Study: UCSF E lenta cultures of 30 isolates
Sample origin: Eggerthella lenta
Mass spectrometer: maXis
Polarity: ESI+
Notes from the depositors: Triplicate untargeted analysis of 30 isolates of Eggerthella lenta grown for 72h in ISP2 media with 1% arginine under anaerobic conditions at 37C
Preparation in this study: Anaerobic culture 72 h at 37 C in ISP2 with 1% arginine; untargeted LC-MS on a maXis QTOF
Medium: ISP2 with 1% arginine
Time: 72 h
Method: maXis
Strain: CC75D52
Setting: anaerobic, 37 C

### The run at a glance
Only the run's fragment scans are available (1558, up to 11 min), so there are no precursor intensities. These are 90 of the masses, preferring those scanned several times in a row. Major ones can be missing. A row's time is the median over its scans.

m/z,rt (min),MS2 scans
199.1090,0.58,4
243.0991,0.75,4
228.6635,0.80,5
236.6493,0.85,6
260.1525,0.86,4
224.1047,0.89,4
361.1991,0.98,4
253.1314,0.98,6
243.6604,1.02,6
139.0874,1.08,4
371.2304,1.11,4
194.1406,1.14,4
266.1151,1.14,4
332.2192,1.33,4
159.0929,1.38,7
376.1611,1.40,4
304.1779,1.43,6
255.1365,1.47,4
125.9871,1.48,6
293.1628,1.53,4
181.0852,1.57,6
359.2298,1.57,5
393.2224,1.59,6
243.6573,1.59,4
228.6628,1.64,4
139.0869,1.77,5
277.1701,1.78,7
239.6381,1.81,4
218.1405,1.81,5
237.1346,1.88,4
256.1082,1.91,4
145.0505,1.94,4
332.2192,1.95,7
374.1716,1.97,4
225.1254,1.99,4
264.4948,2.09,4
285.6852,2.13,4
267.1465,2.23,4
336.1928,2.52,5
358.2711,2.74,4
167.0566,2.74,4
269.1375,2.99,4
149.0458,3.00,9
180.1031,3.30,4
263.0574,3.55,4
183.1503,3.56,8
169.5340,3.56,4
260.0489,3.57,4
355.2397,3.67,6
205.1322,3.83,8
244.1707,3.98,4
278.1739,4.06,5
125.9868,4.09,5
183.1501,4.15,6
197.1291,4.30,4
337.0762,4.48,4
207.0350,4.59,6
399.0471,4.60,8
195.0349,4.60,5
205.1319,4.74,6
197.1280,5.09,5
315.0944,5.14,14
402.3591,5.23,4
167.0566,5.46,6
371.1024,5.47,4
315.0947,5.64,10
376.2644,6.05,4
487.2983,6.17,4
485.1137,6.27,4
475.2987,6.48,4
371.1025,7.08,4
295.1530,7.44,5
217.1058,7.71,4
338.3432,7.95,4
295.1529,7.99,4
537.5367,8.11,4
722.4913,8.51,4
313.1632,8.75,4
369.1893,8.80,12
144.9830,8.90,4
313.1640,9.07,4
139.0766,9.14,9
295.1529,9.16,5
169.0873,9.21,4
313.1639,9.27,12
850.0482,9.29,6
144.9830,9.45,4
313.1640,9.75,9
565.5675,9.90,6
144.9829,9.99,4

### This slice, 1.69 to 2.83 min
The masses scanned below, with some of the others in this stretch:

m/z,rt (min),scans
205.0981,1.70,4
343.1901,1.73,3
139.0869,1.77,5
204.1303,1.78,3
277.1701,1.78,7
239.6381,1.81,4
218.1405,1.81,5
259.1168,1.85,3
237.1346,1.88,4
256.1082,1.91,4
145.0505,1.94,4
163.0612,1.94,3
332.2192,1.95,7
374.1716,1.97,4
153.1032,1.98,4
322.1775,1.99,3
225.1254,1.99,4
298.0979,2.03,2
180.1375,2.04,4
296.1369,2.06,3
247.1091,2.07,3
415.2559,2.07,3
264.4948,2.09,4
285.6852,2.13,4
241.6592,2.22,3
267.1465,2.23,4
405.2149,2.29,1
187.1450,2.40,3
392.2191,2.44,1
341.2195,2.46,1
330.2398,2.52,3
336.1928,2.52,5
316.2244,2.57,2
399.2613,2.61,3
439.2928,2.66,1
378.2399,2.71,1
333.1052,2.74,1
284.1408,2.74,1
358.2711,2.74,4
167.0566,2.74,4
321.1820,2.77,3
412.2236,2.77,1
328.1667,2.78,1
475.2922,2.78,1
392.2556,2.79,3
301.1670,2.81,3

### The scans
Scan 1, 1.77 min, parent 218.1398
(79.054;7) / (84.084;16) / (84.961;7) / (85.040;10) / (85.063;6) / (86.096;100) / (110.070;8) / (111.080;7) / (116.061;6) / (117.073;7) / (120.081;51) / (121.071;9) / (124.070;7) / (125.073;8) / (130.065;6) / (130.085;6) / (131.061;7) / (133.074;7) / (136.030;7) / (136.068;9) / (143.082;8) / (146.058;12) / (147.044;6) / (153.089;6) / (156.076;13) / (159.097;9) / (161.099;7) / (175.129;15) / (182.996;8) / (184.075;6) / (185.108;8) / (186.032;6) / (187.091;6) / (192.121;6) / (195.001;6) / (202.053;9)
Ion formula C10H20NO4+; adduct and structure open. Likely class: Carboxylic acids and derivatives.
Fragment ions: 79.054: C6H7+; 86.096: C5H12N+; 111.080: C7H11O+; 120.081: C8H10N+; 130.065: C9H8N+

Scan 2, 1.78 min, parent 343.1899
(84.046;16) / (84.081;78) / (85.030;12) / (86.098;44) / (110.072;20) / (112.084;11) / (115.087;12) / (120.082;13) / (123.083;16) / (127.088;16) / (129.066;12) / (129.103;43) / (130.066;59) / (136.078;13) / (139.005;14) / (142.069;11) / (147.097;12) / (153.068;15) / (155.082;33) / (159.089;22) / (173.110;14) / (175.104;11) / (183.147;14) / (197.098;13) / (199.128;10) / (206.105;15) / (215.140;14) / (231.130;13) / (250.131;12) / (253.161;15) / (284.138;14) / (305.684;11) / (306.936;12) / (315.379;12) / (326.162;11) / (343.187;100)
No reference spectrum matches. No confident formula. Neutral losses: NH3 to 326.162. By mass alone: 130.066 C9H8N+, 129.103 C6H13N2O+, 129.066 C5H9N2O2+, 120.082 C8H10N+, 115.087 C5H11N2O+, 86.098 C5H12N+, 84.081 C5H10N+, 84.046 C4H6NO+. Commonly read as 130.066 (indole methylene), 120.082 (phenylalanine immonium), 86.098 (leucine or isoleucine immonium), though other structures fit.

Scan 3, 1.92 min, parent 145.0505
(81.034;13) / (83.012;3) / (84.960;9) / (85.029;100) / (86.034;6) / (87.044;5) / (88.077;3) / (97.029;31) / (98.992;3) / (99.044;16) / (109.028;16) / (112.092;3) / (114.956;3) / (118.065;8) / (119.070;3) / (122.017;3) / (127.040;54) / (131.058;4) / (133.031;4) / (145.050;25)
Ion formula C6H9O4+; adduct and structure open.
Fragment ions: 81.034: C5H5O+; 85.029: C4H5O2+; 87.044: C4H7O2+; 97.029: C5H5O2+; 99.044: C5H7O2+; 109.028: C6H5O2+; 127.040: C6H7O3+; 145.050: precursor

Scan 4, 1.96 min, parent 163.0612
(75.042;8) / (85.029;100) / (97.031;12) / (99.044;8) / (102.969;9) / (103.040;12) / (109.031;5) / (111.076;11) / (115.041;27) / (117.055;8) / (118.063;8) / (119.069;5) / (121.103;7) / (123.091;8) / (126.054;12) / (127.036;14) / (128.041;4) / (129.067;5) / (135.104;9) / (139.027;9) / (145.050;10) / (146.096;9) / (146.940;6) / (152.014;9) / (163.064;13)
Ion formula C6H11O5+; adduct and structure open.
Fragment ions: 85.029: C4H5O2+; 99.044: C5H7O2+; 103.040: C4H7O3+; 117.055: C5H9O3+; 145.050: C6H9O4+

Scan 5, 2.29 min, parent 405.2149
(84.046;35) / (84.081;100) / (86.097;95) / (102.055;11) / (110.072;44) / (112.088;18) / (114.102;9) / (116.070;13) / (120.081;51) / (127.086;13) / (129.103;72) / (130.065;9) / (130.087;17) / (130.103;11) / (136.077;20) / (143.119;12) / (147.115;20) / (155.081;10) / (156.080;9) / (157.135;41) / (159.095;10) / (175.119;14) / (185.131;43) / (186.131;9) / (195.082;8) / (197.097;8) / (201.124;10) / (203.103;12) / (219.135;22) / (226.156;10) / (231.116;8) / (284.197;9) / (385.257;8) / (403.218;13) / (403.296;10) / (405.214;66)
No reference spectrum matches. No confident formula. By mass alone: 157.135 C8H17N2O+, 143.119 C7H15N2O+, 130.087 C6H12NO2+, 130.065 C9H8N+, 129.103 C6H13N2O+, 120.081 C8H10N+, 116.070 C5H10NO2+, 114.102 C5H12N3+, 102.055 C4H8NO2+, 86.097 C5H12N+, 84.081 C5H10N+. Commonly read as 120.081 (phenylalanine immonium), 86.097 (leucine or isoleucine immonium), 84.081 (lysine or pipecolate immonium), though other structures fit.

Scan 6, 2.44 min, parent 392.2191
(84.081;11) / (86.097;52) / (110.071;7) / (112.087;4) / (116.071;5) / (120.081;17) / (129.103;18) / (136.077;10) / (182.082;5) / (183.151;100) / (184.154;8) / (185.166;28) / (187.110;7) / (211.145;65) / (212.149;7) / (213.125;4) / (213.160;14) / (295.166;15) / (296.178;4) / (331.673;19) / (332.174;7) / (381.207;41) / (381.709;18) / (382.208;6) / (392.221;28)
C20H30N3O5+; most likely C20H29N3O5 as [M+H]+. No structure assigned.
Structure candidates for C20H29N3O5 [M+H]+, most likely first: Pro-Ile-Tyr, CCC(C)C(NC(=O)C1CCCN1)C(=O)NC(Cc1ccc(O)cc1)C(=O)O, p=7%; Pro-Leu-Tyr, CC(C)CC(NC(=O)C1CCCN1)C(=O)NC(Cc1ccc(O)cc1)C(=O)O, p=7%; something else, p=86%
Fragment ions: 84.081: C5H10N+; 86.097: C5H12N+; 110.071: C5H8N3+; 116.071: C5H10NO2+; 120.081: C8H10N+; 129.103: C6H13N2O+; 182.082: C9H12NO3+; 183.151: C10H19N2O+; 211.145: C11H19N2O2+; 213.160: C11H21N2O2+; 295.166: C15H23N2O4+; 392.221: precursor

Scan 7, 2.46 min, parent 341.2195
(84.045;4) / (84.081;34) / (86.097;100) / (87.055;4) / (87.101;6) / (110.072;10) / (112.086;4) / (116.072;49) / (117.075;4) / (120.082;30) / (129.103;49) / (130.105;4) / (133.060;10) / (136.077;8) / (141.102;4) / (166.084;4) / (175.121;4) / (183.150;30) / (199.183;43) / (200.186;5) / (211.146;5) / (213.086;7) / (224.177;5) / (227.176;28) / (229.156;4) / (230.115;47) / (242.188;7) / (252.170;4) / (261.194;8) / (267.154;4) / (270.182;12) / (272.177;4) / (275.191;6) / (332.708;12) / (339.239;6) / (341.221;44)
Ion formula C16H29N4O4+; adduct and structure open. This ion alone may not settle the call.
Fragment ions: 84.081: C5H10N+; 86.097: C5H12N+; 110.072: C5H8N3+; 116.072: C5H10NO2+; 120.082: C8H10N+; 129.103: C6H13N2O+; 133.060: C4H9N2O3+; 183.150: C10H19N2O+; 213.086: C9H13N2O4+; 224.177: C12H22N3O+; 227.176: C12H23N2O2+; 229.156: C11H21N2O3+; 230.115: C9H16N3O4+; 242.188: C12H24N3O2+; 270.182: C13H24N3O3+; 341.221: precursor

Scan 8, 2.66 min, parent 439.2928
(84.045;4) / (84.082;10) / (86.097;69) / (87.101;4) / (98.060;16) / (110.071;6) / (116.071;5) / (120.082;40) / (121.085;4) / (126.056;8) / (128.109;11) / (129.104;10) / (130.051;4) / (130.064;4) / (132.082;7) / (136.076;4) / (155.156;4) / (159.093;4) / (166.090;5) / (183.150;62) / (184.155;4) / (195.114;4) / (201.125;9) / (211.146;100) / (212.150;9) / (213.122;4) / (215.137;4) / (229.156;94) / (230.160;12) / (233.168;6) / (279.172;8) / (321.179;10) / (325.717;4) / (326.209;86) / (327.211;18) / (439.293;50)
C22H39N4O5+; most likely C22H38N4O5 as [M+H]+. No structure assigned. Likely class: Polypeptides.
Structure candidates for C22H38N4O5 [M+H]+, most likely first: CC(C)CC(N)C(=O)N1CCCC1C(=O)N1CCCC1C(=O)NC(CC(C)C)C(=O)O, p=9%; CCC(C)C(N)C(=O)N1CCCC1C(=O)N1CCCC1C(=O)NC(CC(C)C)C(=O)O (in silico), p=7%; CCC(C)C(NC(=O)C1CCCN1C(=O)C1CCCN1C(=O)C(N)CC(C)C)C(=O)O (in silico), p=4%; CCC(C)C(N)C(=O)N1CCCC1C(=O)N1CCCC1C(=O)NC(C(=O)O)C(C)CC (in silico), p=4%; something else, p=76%
Fragment ions: 86.097: C5H12N+; 98.060: C5H8NO+; 110.071: C5H8N3+; 116.071: C5H10NO2+; 120.082: C8H10N+; 132.082: C9H10N+; 136.076: C8H10NO+; 183.150: C10H19N2O+; 229.156: C11H21N2O3+; 279.172: C15H23N2O3+; 326.209: C16H28N3O4+; 439.293: precursor

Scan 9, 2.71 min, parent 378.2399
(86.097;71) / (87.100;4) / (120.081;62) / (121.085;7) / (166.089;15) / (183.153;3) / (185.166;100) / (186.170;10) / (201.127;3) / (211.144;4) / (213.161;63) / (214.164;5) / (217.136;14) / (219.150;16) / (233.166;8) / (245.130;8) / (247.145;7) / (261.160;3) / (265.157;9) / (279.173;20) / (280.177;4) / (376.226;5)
[M+H]+ of C20H31N3O4; a weak lead is Val-Leu-Phe, CC(C)CC(NC(=O)C(N)C(C)C)C(=O)NC(Cc1ccccc1)C(=O)O or something close to it.
Fragment ions: 86.097: C5H12N+; 120.081: C8H10N+; 185.166: C10H21N2O+; 213.161: C11H21N2O2+; 219.150: C13H19N2O+; 233.166: C14H21N2O+; 245.130: C14H17N2O2+; 247.145: C14H19N2O2+; 265.157: C14H21N2O3+; 279.173: C18H21N3+•

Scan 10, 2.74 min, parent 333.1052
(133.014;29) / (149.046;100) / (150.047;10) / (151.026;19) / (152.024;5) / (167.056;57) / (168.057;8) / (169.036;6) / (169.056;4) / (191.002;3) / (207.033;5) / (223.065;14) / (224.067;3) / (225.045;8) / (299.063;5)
Likely siloxane background ion.

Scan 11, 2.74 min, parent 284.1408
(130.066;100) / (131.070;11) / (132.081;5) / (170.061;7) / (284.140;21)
Putatively cyclo(L-Trp-L-Pro) (C16H17N3O2, [M+H]+): N12CCCC1C(=O)NC(Cc1c[nH]c3ccccc13)C2=O. Class: Carboxylic acids and derivatives.
Fragment ions: 130.066: C9H8N+ indolylmethyl (quinolinium); 132.081: C9H10N+; 170.061: C11H8NO+; 284.140: precursor

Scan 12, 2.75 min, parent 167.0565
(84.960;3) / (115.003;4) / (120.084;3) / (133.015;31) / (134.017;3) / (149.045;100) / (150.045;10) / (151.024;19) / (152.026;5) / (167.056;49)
Best ion formula, uncertain: C5H11O6+. This ion alone may not settle the call.
Fragment ions: 115.003: C4H3O4+; 149.045: C5H9O5+; 151.024: C4H7O6+; 167.056: precursor

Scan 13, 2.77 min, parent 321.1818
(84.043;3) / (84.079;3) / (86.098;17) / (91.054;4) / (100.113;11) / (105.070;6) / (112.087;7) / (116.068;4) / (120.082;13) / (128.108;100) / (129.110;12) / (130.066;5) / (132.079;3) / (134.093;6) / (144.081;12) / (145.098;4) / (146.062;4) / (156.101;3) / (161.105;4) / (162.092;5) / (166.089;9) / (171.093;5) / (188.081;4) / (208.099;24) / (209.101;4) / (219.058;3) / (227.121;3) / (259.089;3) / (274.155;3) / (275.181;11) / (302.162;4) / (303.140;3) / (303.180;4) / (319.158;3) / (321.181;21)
C17H25N2O4+; most likely C17H24N2O4 as [M+H]+. No structure assigned. Likely class: Carboxylic acids and derivatives.
Structure candidates for C17H24N2O4 [M+H]+, most likely first: CC(=O)NC(CC(C)C)C(=O)NC(Cc1ccccc1)C(=O)O, p=14%; something else, p=86%
Fragment ions: 86.098: C5H12N+; 100.113: C6H14N+; 105.070: C8H9+; 120.082: C8H10N+; 128.108: C7H14NO+; 144.081: C10H10N+; 162.092: C10H12NO+; 208.099: C14H12N2+•; 321.181: precursor

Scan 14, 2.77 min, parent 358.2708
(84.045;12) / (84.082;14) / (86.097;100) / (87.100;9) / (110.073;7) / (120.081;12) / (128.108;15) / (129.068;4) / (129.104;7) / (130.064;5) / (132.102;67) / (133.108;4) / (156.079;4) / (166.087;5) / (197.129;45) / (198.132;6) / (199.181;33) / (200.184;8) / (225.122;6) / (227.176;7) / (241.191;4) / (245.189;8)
C18H36N3O4+; most likely C18H35N3O4 as [M+H]+. No structure assigned.
Structure candidates for C18H35N3O4 [M+H]+, most likely first: Leu-leu-leu, CC(C)CC(N)C(=O)NC(CC(C)C)C(=O)NC(CC(C)C)C(=O)O, p=6%; Ile-Ile-Ile, CCC(C)C(N)C(=O)NC(C(=O)NC(C(=O)O)C(C)CC)C(C)CC, p=5%; something else, p=89%
Fragment ions: 84.045: C4H6NO+; 84.082: C5H10N+; 86.097: C5H12N+; 120.081: C8H10N+; 132.102: C6H14NO2+; 166.087: C9H12NO2+; 197.129: C10H17N2O2+; 199.181: C11H23N2O+; 227.176: C12H23N2O2+; 241.191: C13H25N2O2+; 245.189: C17H25O+

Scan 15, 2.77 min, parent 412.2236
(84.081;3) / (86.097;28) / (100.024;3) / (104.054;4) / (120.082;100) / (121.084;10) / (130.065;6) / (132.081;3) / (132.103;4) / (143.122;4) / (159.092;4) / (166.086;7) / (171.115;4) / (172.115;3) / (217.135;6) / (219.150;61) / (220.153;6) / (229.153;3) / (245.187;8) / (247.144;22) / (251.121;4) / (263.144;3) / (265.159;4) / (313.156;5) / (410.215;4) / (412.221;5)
C23H30N3O4+; most likely C23H29N3O4 as [M+H]+. No structure assigned.
Structure candidates for C23H29N3O4 [M+H]+, most likely first: Val-Phe-Phe, CC(C)C(N)C(=O)NC(Cc1ccccc1)C(=O)NC(Cc1ccccc1)C(=O)O, p=22%; Phe-Val-Phe, CC(C)C(NC(=O)C(N)Cc1ccccc1)C(=O)NC(Cc1ccccc1)C(=O)O, p=7%; something else, p=71%
Fragment ions: 86.097: C5H12N+; 120.082: C8H10N+; 130.065: C9H8N+; 166.086: C9H12NO2+; 217.135: C13H17N2O+; 219.150: C13H19N2O+; 247.144: C14H19N2O2+; 265.159: C19H21O+; 313.156: C18H21N2O3+

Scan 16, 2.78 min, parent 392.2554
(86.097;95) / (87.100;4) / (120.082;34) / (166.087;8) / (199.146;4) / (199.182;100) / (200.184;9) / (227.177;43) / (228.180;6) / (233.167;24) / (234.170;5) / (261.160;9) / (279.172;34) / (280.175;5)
Ion formula C21H34N3O4+; adduct and structure open.
Fragment ions: 86.097: C5H12N+; 120.082: C8H10N+; 166.087: C9H12NO2+; 233.167: C14H21N2O+; 261.160: C15H21N2O2+; 279.172: C15H23N2O3+

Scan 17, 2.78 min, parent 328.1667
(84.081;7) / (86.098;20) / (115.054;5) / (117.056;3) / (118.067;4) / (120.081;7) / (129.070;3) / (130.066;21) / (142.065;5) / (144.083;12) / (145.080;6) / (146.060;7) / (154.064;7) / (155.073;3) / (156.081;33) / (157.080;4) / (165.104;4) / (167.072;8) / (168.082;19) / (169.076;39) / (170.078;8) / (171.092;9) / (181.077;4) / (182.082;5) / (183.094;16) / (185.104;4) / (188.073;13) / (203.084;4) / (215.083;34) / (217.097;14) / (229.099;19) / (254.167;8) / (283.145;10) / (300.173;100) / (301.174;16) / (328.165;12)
C18H22N3O3+; most likely C18H21N3O3 as [M+H]+. No structure assigned.
Structure candidates for C18H21N3O3 [M+H]+, most likely first: CC(C)C1NCC2c3[nH]c4ccccc4c3CC(C(=O)O)N2C1=O (in silico), p=12%; something else, p=88%
Fragment ions: 84.081: C5H10N+; 115.054: C9H7+; 120.081: C8H10N+; 130.066: C9H8N+; 142.065: C10H8N+; 146.060: C9H8NO+; 156.081: C11H10N+; 168.082: C12H10N+; 169.076: C11H9N2+; 171.092: C11H11N2+; 181.077: C12H9N2+; 182.082: C9H12NO3+; 217.097: C12H13N2O2+; 283.145: C17H19N2O2+; 300.173: C17H22N3O2+; 328.165: precursor

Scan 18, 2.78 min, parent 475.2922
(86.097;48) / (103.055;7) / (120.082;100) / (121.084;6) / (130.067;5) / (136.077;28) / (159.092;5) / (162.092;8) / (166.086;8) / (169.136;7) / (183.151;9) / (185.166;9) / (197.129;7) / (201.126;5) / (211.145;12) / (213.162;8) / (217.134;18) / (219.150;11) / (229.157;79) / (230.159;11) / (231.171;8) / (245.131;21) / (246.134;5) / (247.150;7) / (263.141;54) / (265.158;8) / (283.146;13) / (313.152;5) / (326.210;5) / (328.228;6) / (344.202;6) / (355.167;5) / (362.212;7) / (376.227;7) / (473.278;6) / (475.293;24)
Best ion formula, uncertain: C25H39N4O5+.
Fragment ions: 86.097: C5H12N+; 103.055: C8H7+; 120.082: C8H10N+; 136.077: C8H10NO+; 159.092: C10H11N2+; 162.092: C10H12NO+; 166.086: C9H12NO2+; 185.166: C10H21N2O+; 197.129: C10H17N2O2+; 211.145: C11H19N2O2+; 217.134: C13H17N2O+; 219.150: C13H19N2O+; 229.157: C11H21N2O3+; 231.171: C11H23N2O3+; 247.150: C19H19+; 263.141: C14H19N2O3+; 265.158: C19H21O+; 283.146: C17H19N2O2+; 313.152: C13H21N4O5+; 328.228: C21H30NO2+; 344.202: C24H26NO+; 362.212: C24H28NO2+; 475.293: precursor

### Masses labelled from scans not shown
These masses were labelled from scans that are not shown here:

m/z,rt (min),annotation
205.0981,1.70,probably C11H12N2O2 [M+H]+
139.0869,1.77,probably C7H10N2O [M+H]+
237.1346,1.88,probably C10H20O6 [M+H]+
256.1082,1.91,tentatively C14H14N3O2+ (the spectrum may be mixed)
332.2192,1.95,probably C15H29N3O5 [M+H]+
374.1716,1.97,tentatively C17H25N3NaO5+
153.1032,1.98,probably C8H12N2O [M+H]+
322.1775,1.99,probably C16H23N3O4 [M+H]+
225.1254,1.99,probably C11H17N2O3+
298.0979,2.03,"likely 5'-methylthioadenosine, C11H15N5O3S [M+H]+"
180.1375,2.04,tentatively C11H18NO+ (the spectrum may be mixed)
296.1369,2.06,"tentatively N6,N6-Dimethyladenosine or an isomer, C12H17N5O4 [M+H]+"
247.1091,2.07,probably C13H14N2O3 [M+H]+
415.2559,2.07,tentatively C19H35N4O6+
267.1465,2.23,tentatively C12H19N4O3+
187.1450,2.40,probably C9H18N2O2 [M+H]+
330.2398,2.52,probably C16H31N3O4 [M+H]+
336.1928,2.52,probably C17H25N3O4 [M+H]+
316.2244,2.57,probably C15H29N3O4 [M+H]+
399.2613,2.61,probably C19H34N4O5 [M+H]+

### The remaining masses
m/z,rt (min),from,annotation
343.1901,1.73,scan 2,unlabelled
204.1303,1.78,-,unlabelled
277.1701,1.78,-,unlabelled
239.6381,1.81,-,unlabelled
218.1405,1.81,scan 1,C10H20NO4+
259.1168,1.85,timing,probably [M+Na]+ of the molecule that gives 237.1346 (C10H20O6)
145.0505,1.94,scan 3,C6H9O4+
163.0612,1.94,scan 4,C6H11O5+
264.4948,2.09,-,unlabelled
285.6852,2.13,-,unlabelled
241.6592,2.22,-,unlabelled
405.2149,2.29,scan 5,unlabelled
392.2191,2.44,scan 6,probably C20H29N3O5 [M+H]+
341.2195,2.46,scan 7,probably C16H29N4O4+
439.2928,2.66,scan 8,probably C22H38N4O5 [M+H]+
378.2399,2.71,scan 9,"tentatively Val-Leu-Phe or an isomer, C20H31N3O4 [M+H]+"
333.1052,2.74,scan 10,probably a siloxane background ion
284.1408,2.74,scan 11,"putatively cyclo(L-Trp-L-Pro), C16H17N3O2 [M+H]+"
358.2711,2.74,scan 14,probably C18H35N3O4 [M+H]+
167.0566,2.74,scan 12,tentatively C5H11O6+
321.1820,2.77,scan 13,probably C17H24N2O4 [M+H]+
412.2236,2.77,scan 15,probably C23H29N3O4 [M+H]+
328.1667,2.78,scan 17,probably C18H21N3O3 [M+H]+
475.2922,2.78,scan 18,tentatively C25H39N4O5+
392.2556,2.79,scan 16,C21H34N3O4+
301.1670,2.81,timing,probably [M+NH4]+ of the molecule that gives 284.1408 (putatively cyclo(L-Trp-L-Pro))

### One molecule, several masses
- At 1.88 min, 2 masses probably come from one molecule, C10H20O6: 237.1346 [M+H]+ and 259.1168 [M+Na]+.
- At 2.74 min, 2 masses probably come from one molecule, putatively cyclo(L-Trp-L-Pro) (C16H17N3O2): 284.1408 [M+H]+ and 301.1670 [M+NH4]+.